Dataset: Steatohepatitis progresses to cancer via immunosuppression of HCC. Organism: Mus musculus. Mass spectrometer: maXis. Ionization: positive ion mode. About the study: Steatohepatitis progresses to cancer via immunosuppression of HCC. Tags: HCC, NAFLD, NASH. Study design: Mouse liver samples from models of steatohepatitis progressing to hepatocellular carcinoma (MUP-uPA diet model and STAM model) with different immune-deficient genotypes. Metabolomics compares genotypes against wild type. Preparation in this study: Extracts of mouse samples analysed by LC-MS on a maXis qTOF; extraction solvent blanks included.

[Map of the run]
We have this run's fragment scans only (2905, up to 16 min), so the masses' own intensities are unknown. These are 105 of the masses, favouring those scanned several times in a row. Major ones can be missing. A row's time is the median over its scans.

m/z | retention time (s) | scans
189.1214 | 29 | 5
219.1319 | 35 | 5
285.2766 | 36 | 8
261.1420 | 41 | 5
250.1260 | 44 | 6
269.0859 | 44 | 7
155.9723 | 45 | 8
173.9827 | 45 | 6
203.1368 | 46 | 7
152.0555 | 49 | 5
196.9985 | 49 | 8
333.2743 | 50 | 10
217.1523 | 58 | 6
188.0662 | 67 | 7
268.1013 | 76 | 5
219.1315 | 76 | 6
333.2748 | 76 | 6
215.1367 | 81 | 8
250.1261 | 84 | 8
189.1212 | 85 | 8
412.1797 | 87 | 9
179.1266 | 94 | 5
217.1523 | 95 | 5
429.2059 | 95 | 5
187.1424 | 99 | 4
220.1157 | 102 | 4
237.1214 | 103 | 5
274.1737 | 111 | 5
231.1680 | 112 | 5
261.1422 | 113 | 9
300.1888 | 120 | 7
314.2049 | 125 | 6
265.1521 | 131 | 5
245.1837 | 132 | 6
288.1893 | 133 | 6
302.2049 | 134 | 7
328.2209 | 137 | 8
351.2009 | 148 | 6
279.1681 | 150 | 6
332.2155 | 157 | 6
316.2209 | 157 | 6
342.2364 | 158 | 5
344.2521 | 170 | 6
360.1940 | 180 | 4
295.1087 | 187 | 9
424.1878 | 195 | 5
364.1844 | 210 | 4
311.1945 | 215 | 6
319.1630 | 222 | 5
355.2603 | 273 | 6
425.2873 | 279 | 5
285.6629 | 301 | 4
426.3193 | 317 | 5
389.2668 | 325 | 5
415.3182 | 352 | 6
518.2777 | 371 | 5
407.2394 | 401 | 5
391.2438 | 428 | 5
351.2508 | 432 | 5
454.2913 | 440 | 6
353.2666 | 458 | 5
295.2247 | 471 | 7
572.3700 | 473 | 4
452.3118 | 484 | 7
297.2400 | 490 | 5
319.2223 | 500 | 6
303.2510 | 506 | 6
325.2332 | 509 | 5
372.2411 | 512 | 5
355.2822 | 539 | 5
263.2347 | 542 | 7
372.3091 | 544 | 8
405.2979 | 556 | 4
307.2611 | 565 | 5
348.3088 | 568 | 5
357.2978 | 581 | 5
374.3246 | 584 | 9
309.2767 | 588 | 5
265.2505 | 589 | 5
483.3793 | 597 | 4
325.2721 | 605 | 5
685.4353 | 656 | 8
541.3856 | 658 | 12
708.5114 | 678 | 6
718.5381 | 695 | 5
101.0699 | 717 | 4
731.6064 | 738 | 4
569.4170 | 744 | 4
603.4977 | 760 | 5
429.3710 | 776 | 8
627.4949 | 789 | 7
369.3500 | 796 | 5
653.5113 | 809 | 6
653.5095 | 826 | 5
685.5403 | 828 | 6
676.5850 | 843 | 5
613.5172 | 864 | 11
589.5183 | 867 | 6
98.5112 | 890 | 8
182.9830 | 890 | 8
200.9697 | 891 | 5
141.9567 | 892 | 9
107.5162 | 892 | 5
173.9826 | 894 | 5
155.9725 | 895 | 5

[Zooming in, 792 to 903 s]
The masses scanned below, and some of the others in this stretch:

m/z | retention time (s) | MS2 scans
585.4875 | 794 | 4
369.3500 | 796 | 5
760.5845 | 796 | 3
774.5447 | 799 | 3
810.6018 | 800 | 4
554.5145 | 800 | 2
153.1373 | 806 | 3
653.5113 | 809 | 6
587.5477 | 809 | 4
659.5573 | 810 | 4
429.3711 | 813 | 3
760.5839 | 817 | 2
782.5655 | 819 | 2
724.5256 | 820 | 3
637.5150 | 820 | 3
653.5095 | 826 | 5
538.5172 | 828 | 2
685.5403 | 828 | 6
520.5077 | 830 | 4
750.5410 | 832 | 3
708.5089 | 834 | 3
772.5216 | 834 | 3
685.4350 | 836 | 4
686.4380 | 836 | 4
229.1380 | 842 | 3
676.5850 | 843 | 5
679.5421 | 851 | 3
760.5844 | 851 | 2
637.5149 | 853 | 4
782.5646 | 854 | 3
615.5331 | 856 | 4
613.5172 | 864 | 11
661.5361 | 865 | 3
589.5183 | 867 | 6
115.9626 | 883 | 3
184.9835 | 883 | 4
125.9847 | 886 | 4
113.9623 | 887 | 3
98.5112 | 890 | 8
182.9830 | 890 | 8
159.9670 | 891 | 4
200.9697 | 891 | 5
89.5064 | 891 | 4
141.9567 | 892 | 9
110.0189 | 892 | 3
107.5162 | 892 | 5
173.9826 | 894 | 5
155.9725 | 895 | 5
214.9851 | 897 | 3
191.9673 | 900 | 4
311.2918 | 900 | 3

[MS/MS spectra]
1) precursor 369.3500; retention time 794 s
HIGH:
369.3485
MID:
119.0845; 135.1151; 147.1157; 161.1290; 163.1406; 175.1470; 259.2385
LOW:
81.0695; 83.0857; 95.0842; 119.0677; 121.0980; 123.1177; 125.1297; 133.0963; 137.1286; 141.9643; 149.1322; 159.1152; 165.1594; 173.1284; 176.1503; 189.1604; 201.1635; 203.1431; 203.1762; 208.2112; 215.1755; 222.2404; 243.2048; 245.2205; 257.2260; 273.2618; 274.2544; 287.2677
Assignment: Ion formula C27H45+; adduct and structure open.
Peak assignments: 81.0695 C6H9+; 83.0857 C6H11+; 95.0842 C7H11+; 119.0845 C9H11+; 125.1297 C9H17+; 135.1151 C10H15+; 147.1157 C11H15+; 149.1322 C11H17+; 159.1152 C12H15+; 175.1470 C13H19+; 189.1604 C14H21+; 201.1635 C15H21+; 203.1762 C15H23+; 215.1755 C16H23+; 257.2260 C19H29+; 259.2385 C19H31+; 287.2677 C21H35+ loss of C6H10; 369.3485 precursor
Structure candidates, most likely first: Cholesterol, CC(C)CCCC(C)C1CCC2C3CC=C4CC(O)CCC4(C)C3CCC12C as [M+H-H2O]+, p=0.19; CC(C)CCCC(C)C1CCC2C3C=CC4=CCCCC4(C)C3CCC12C as [M+H]+, p=0.06; not listed, p=0.75

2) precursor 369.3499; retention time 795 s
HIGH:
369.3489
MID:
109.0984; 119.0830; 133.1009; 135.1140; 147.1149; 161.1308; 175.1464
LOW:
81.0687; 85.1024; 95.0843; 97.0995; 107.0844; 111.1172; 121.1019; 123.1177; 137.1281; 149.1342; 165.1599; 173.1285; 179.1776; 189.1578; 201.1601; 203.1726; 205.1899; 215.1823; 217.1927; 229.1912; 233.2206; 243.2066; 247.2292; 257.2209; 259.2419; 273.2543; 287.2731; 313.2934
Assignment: Ion formula C27H45+; adduct and structure open.
Peak assignments: 81.0687 C6H9+; 95.0843 C7H11+; 97.0995 C7H13+; 107.0844 C8H11+; 111.1172 C8H15+; 119.0830 C9H11+; 133.1009 C10H13+; 135.1140 C10H15+; 147.1149 C11H15+; 161.1308 C12H17+; 175.1464 C13H19+; 179.1776 C13H23+; 201.1601 C15H21+; 217.1927 C16H25+; 229.1912 C17H25+; 243.2066 C18H27+; 259.2419 C19H31+; 273.2543 C20H33+ loss of C7H12; 287.2731 C21H35+ loss of C6H10; 369.3489 precursor

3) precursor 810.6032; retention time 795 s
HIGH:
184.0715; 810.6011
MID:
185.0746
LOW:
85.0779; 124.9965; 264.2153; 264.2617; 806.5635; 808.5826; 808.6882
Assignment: C46H85NO8P+; most likely C46H84NO8P as [M+H]+. No structure assigned.
Peak assignments: 184.0715 C5H15NO4P+; 810.6011 precursor

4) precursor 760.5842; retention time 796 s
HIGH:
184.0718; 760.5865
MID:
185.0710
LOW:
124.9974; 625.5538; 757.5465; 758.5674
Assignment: Lipid: PC 34:1 (C42H82NO8P, [M+H]+). Only the total of carbons and double bonds is known.
Peak assignments: 184.0718 C5H15NO4P+; 760.5865 precursor

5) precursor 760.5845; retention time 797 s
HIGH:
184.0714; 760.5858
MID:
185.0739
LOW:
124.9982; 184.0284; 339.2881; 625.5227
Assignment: PC 34:1, C42H82NO8P, [M+H]+; phosphatidylcholine by its class-specific fragments. Sum composition; the individual chains are not resolved.
Peak assignments: 184.0714 C5H15NO4P+; 760.5858 precursor

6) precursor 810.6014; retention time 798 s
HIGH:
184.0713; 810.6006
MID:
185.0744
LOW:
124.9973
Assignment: Level 3: PC 38:4 | C46H84NO8P | [M+H]+.
Peak assignments: 124.9973 C2H6O4P+; 184.0713 C5H15NO4P+; 810.6006 precursor

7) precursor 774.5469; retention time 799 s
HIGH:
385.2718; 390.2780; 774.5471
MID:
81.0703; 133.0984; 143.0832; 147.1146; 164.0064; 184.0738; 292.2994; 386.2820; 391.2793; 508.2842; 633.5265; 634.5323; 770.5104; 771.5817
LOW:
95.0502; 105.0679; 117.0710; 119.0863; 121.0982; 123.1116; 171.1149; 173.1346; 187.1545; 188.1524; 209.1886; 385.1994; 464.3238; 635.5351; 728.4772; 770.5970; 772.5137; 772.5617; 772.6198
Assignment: Level 4: C45H77NO7P+.
Peak assignments: 81.0703 C6H9+; 133.0984 C10H13+; 143.0832 C11H11+; 147.1146 C11H15+; 292.2994 C20H38N+; 385.2718 C25H37O3+

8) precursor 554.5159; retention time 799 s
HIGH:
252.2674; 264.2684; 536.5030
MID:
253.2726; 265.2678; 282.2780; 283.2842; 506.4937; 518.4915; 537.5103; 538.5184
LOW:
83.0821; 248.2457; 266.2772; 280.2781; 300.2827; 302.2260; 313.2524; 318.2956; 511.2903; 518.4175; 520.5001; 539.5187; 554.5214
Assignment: C34H68NO4+; most likely C34H67NO4 as [M+H]+. No structure assigned. Likely class: Organooxygen compounds.
Peak assignments: 252.2674 C17H34N+; 264.2684 C18H34N+; 282.2780 C18H36NO+; 518.4915 C34H64NO2+ loss of 2 H2O; 536.5030 C34H66NO3+ loss of H2O

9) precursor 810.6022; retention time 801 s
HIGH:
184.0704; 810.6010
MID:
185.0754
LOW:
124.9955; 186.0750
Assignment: Level 3: PC 38:4 | C46H84NO8P | [M+H]+.
Peak assignments: 184.0704 C5H15NO4P+; 810.6010 precursor

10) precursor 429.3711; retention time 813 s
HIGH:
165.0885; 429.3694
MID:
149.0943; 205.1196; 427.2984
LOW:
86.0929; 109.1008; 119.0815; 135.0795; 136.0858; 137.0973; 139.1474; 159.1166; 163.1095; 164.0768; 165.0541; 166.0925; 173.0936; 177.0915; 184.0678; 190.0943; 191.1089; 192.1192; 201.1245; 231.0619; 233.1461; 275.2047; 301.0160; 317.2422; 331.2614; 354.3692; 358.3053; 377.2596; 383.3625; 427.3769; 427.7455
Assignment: Ion formula C29H49O2+; adduct and structure open.
Peak assignments: 109.1008 C8H13+; 135.0795 C9H11O+; 139.1474 C10H19+; 149.0943 C10H13O+; 159.1166 C12H15+; 163.1095 C11H15O+; 165.0885 C10H13O2+; 173.0936 C12H13O+; 201.1245 C14H17O+; 205.1196 C13H17O2+; 317.2422 C21H33O2+; 331.2614 C22H35O2+ loss of C7H14; 383.3625 C28H47+ loss of CH2O2; 429.3694 precursor

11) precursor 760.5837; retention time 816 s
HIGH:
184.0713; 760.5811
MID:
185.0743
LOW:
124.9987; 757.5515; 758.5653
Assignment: Lipid: PC 34:1 (C42H82NO8P, [M+H]+). Only the total of carbons and double bonds is known.
Peak assignments: 184.0713 C5H15NO4P+; 760.5811 precursor

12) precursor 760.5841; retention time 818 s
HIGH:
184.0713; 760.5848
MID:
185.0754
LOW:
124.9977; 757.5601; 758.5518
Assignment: Fragments are those of a phosphatidylcholine. Mass fits PC 34:1, C42H82NO8P, as [M+H]+. Sum composition; the individual chains are not resolved.
Peak assignments: 184.0713 C5H15NO4P+; 760.5848 precursor

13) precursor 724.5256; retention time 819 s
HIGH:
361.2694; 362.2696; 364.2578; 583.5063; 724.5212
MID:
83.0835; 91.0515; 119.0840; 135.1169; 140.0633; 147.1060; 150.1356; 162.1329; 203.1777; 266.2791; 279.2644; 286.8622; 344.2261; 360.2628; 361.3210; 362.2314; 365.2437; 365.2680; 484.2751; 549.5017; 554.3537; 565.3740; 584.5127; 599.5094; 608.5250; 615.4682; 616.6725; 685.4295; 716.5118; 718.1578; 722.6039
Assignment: C41H75NO7P+; most likely C41H74NO7P as [M+H]+. No structure assigned.
Peak assignments: 83.0835 C6H11+; 119.0840 C9H11+; 135.1169 C10H15+; 203.1777 C15H23+; 266.2791 C18H36N+; 279.2644 C19H35O+; 361.2694 C23H37O3+; 362.2314 C21H32NO4+; 484.2751 C25H43NO6P+; 549.5017 C39H65O+; 554.3537 C30H53NO6P+; 583.5063 C39H67O3+; 584.5127 C35H71NO3P+; 599.5094 C36H72O4P+; 615.4682 C35H68O6P+; 724.5212 precursor

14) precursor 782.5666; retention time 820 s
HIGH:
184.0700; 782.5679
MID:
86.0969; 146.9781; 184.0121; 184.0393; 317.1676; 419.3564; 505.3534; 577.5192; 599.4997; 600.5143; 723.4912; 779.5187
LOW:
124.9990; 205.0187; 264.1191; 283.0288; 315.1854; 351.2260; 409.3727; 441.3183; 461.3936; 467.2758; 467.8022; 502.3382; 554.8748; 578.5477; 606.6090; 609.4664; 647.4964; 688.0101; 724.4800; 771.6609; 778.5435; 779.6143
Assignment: Ion formula C42H82NNaO8P+; adduct and structure open. This ion alone may not settle the call.
Peak assignments: 86.0969 C5H12N+; 184.0121 C5H8NNaO3P+; 467.2758 C22H44O8P+; 505.3534 C25H55NaO6P+; 577.5192 C37H69O4+; 723.4912 C39H73NaO8P+ loss of C3H9N; 782.5679 precursor

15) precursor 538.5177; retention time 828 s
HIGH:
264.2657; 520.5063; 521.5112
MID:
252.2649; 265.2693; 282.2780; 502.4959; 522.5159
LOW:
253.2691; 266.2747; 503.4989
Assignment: Level 3: Cer 18:1;O2/16:0 | C34H67NO3 | [M+H]+. Double-bond positions are not determined.
Peak assignments: 252.2649 C17H34N+; 264.2657 C18H34N+; 282.2780 C18H36NO+; 502.4959 C34H64NO+ loss of 2 H2O; 520.5063 C34H66NO2+ loss of H2O

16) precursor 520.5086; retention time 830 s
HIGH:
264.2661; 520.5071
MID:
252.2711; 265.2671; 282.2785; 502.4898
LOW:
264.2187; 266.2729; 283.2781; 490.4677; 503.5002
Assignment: Appears at about the same time as scan 15, and the two masses fit one molecule, C34H67NO3, as [M+H]+ there and [M+H-H2O]+ here. That would make the ion C34H66NO2+.
Peak assignments: 264.2661 C18H34N+; 282.2785 C18H36NO+; 502.4898 C34H64NO+ loss of H2O; 520.5071 precursor

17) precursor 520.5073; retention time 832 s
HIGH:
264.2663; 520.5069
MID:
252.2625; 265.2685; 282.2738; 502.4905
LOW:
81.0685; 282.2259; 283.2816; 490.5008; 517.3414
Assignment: Appears at about the same time as scan 15, and together they fit one molecule, C34H67NO3, as [M+H]+ there and [M+H-H2O]+ here. The ion is then C34H66NO2+.
Peak assignments: 264.2663 C18H34N+; 282.2738 C18H36NO+; 502.4905 C34H64NO+ loss of H2O; 520.5069 precursor

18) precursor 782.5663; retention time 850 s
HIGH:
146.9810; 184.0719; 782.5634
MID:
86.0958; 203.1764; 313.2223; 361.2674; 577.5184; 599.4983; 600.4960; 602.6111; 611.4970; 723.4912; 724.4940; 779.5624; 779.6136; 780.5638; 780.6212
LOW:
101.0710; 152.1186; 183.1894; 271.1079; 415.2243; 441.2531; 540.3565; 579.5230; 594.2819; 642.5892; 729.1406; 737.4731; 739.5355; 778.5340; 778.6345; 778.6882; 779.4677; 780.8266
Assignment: Ion formula C42H82NNaO8P+; adduct and structure open. This ion alone may not settle the call.
Peak assignments: 86.0958 C5H12N+; 146.9810 C2H5NaO4P+; 441.2531 C20H42O8P+; 540.3565 C26H55NO8P+; 577.5184 C37H69O4+; 602.6111 C39H81NNaO+; 723.4912 C39H73NaO8P+ loss of C3H9N; 782.5634 precursor

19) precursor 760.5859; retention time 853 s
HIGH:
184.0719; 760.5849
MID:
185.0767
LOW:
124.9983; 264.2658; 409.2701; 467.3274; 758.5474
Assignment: Level 3: PC 34:1 | C42H82NO8P | [M+H]+.
Peak assignments: 124.9983 C2H6O4P+; 184.0719 C5H15NO4P+; 760.5849 precursor

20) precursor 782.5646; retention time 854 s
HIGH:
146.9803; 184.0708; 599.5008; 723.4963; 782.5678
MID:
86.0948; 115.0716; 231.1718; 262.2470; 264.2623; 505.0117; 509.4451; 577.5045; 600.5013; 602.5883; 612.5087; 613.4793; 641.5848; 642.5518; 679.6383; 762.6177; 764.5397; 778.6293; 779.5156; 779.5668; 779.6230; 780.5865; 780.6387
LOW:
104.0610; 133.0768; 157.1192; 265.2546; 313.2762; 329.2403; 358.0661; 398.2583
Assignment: Ion formula C42H82NNaO8P+; adduct and structure open. This ion alone may not settle the call.
Peak assignments: 86.0948 C5H12N+; 146.9803 C2H5NaO4P+; 157.1192 C9H17O2+; 262.2470 C16H33NNa+; 264.2623 C16H35NNa+; 329.2403 C20H34NaO2+; 782.5678 precursor

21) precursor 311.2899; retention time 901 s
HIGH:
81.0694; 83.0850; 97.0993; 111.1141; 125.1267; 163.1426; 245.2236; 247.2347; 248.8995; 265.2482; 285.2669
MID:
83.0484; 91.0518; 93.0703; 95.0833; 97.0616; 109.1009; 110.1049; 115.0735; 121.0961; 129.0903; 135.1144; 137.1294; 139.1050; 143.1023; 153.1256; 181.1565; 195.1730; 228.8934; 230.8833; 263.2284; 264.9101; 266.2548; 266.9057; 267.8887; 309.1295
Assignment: Ion formula probably C20H39O2+. A better scan would help confirm this. Much of the strong signal is not assigned to this ion.

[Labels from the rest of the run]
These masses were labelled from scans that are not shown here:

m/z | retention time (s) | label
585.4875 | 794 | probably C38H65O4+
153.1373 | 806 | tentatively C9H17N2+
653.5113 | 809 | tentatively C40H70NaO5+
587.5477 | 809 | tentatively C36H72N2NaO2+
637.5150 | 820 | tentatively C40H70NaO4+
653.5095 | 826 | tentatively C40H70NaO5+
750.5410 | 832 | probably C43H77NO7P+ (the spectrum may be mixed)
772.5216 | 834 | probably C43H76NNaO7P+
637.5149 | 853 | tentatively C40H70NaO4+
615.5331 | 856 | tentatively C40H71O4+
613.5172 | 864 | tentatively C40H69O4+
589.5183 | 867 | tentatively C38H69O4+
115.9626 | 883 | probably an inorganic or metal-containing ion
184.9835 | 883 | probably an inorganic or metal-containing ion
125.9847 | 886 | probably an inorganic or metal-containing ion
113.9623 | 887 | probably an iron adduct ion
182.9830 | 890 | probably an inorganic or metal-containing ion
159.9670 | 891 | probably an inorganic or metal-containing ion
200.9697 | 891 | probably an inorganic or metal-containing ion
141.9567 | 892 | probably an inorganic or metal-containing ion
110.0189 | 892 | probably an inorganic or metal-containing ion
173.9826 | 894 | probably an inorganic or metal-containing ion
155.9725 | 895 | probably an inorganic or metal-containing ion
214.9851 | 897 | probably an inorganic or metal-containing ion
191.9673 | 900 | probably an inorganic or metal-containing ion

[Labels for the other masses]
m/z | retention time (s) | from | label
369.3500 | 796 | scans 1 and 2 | C27H45+
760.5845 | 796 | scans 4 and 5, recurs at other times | PC 34:1, C42H82NO8P [M+H]+ (perhaps background, or a peak's tail)
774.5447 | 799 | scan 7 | C45H77NO7P+
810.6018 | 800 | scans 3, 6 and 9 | PC 38:4, C46H84NO8P [M+H]+
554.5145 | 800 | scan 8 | probably C34H67NO4 [M+H]+
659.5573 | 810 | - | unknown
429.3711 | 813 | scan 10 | C29H49O2+
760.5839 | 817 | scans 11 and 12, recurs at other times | PC 34:1, C42H82NO8P [M+H]+ (perhaps background, or a peak's tail)
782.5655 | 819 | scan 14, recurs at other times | probably C42H82NNaO8P+ (perhaps background, or a peak's tail)
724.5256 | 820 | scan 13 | probably C41H74NO7P [M+H]+
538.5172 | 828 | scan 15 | Cer 18:1;O2/16:0, C34H67NO3 [M+H]+
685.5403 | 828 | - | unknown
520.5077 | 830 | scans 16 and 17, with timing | probably [M+H-H2O]+ of the molecule that gives 538.5172 (Cer 18:1;O2/16:0)
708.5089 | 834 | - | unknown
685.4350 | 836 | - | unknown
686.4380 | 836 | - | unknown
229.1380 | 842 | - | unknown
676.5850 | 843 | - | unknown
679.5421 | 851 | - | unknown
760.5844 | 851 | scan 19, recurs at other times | PC 34:1, C42H82NO8P [M+H]+ (perhaps background, or a peak's tail)
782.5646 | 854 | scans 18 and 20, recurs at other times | probably C42H82NNaO8P+ (perhaps background, or a peak's tail)
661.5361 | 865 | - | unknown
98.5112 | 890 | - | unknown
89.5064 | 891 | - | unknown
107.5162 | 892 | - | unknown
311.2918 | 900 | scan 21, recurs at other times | tentatively C20H39O2+ (the spectrum may be mixed) (perhaps background, or a peak's tail)

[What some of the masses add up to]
- At 828 s, 2 masses probably come from one molecule, Cer 18:1;O2/16:0 (C34H67NO3): 538.5172 [M+H]+ and 520.5077 [M+H-H2O]+.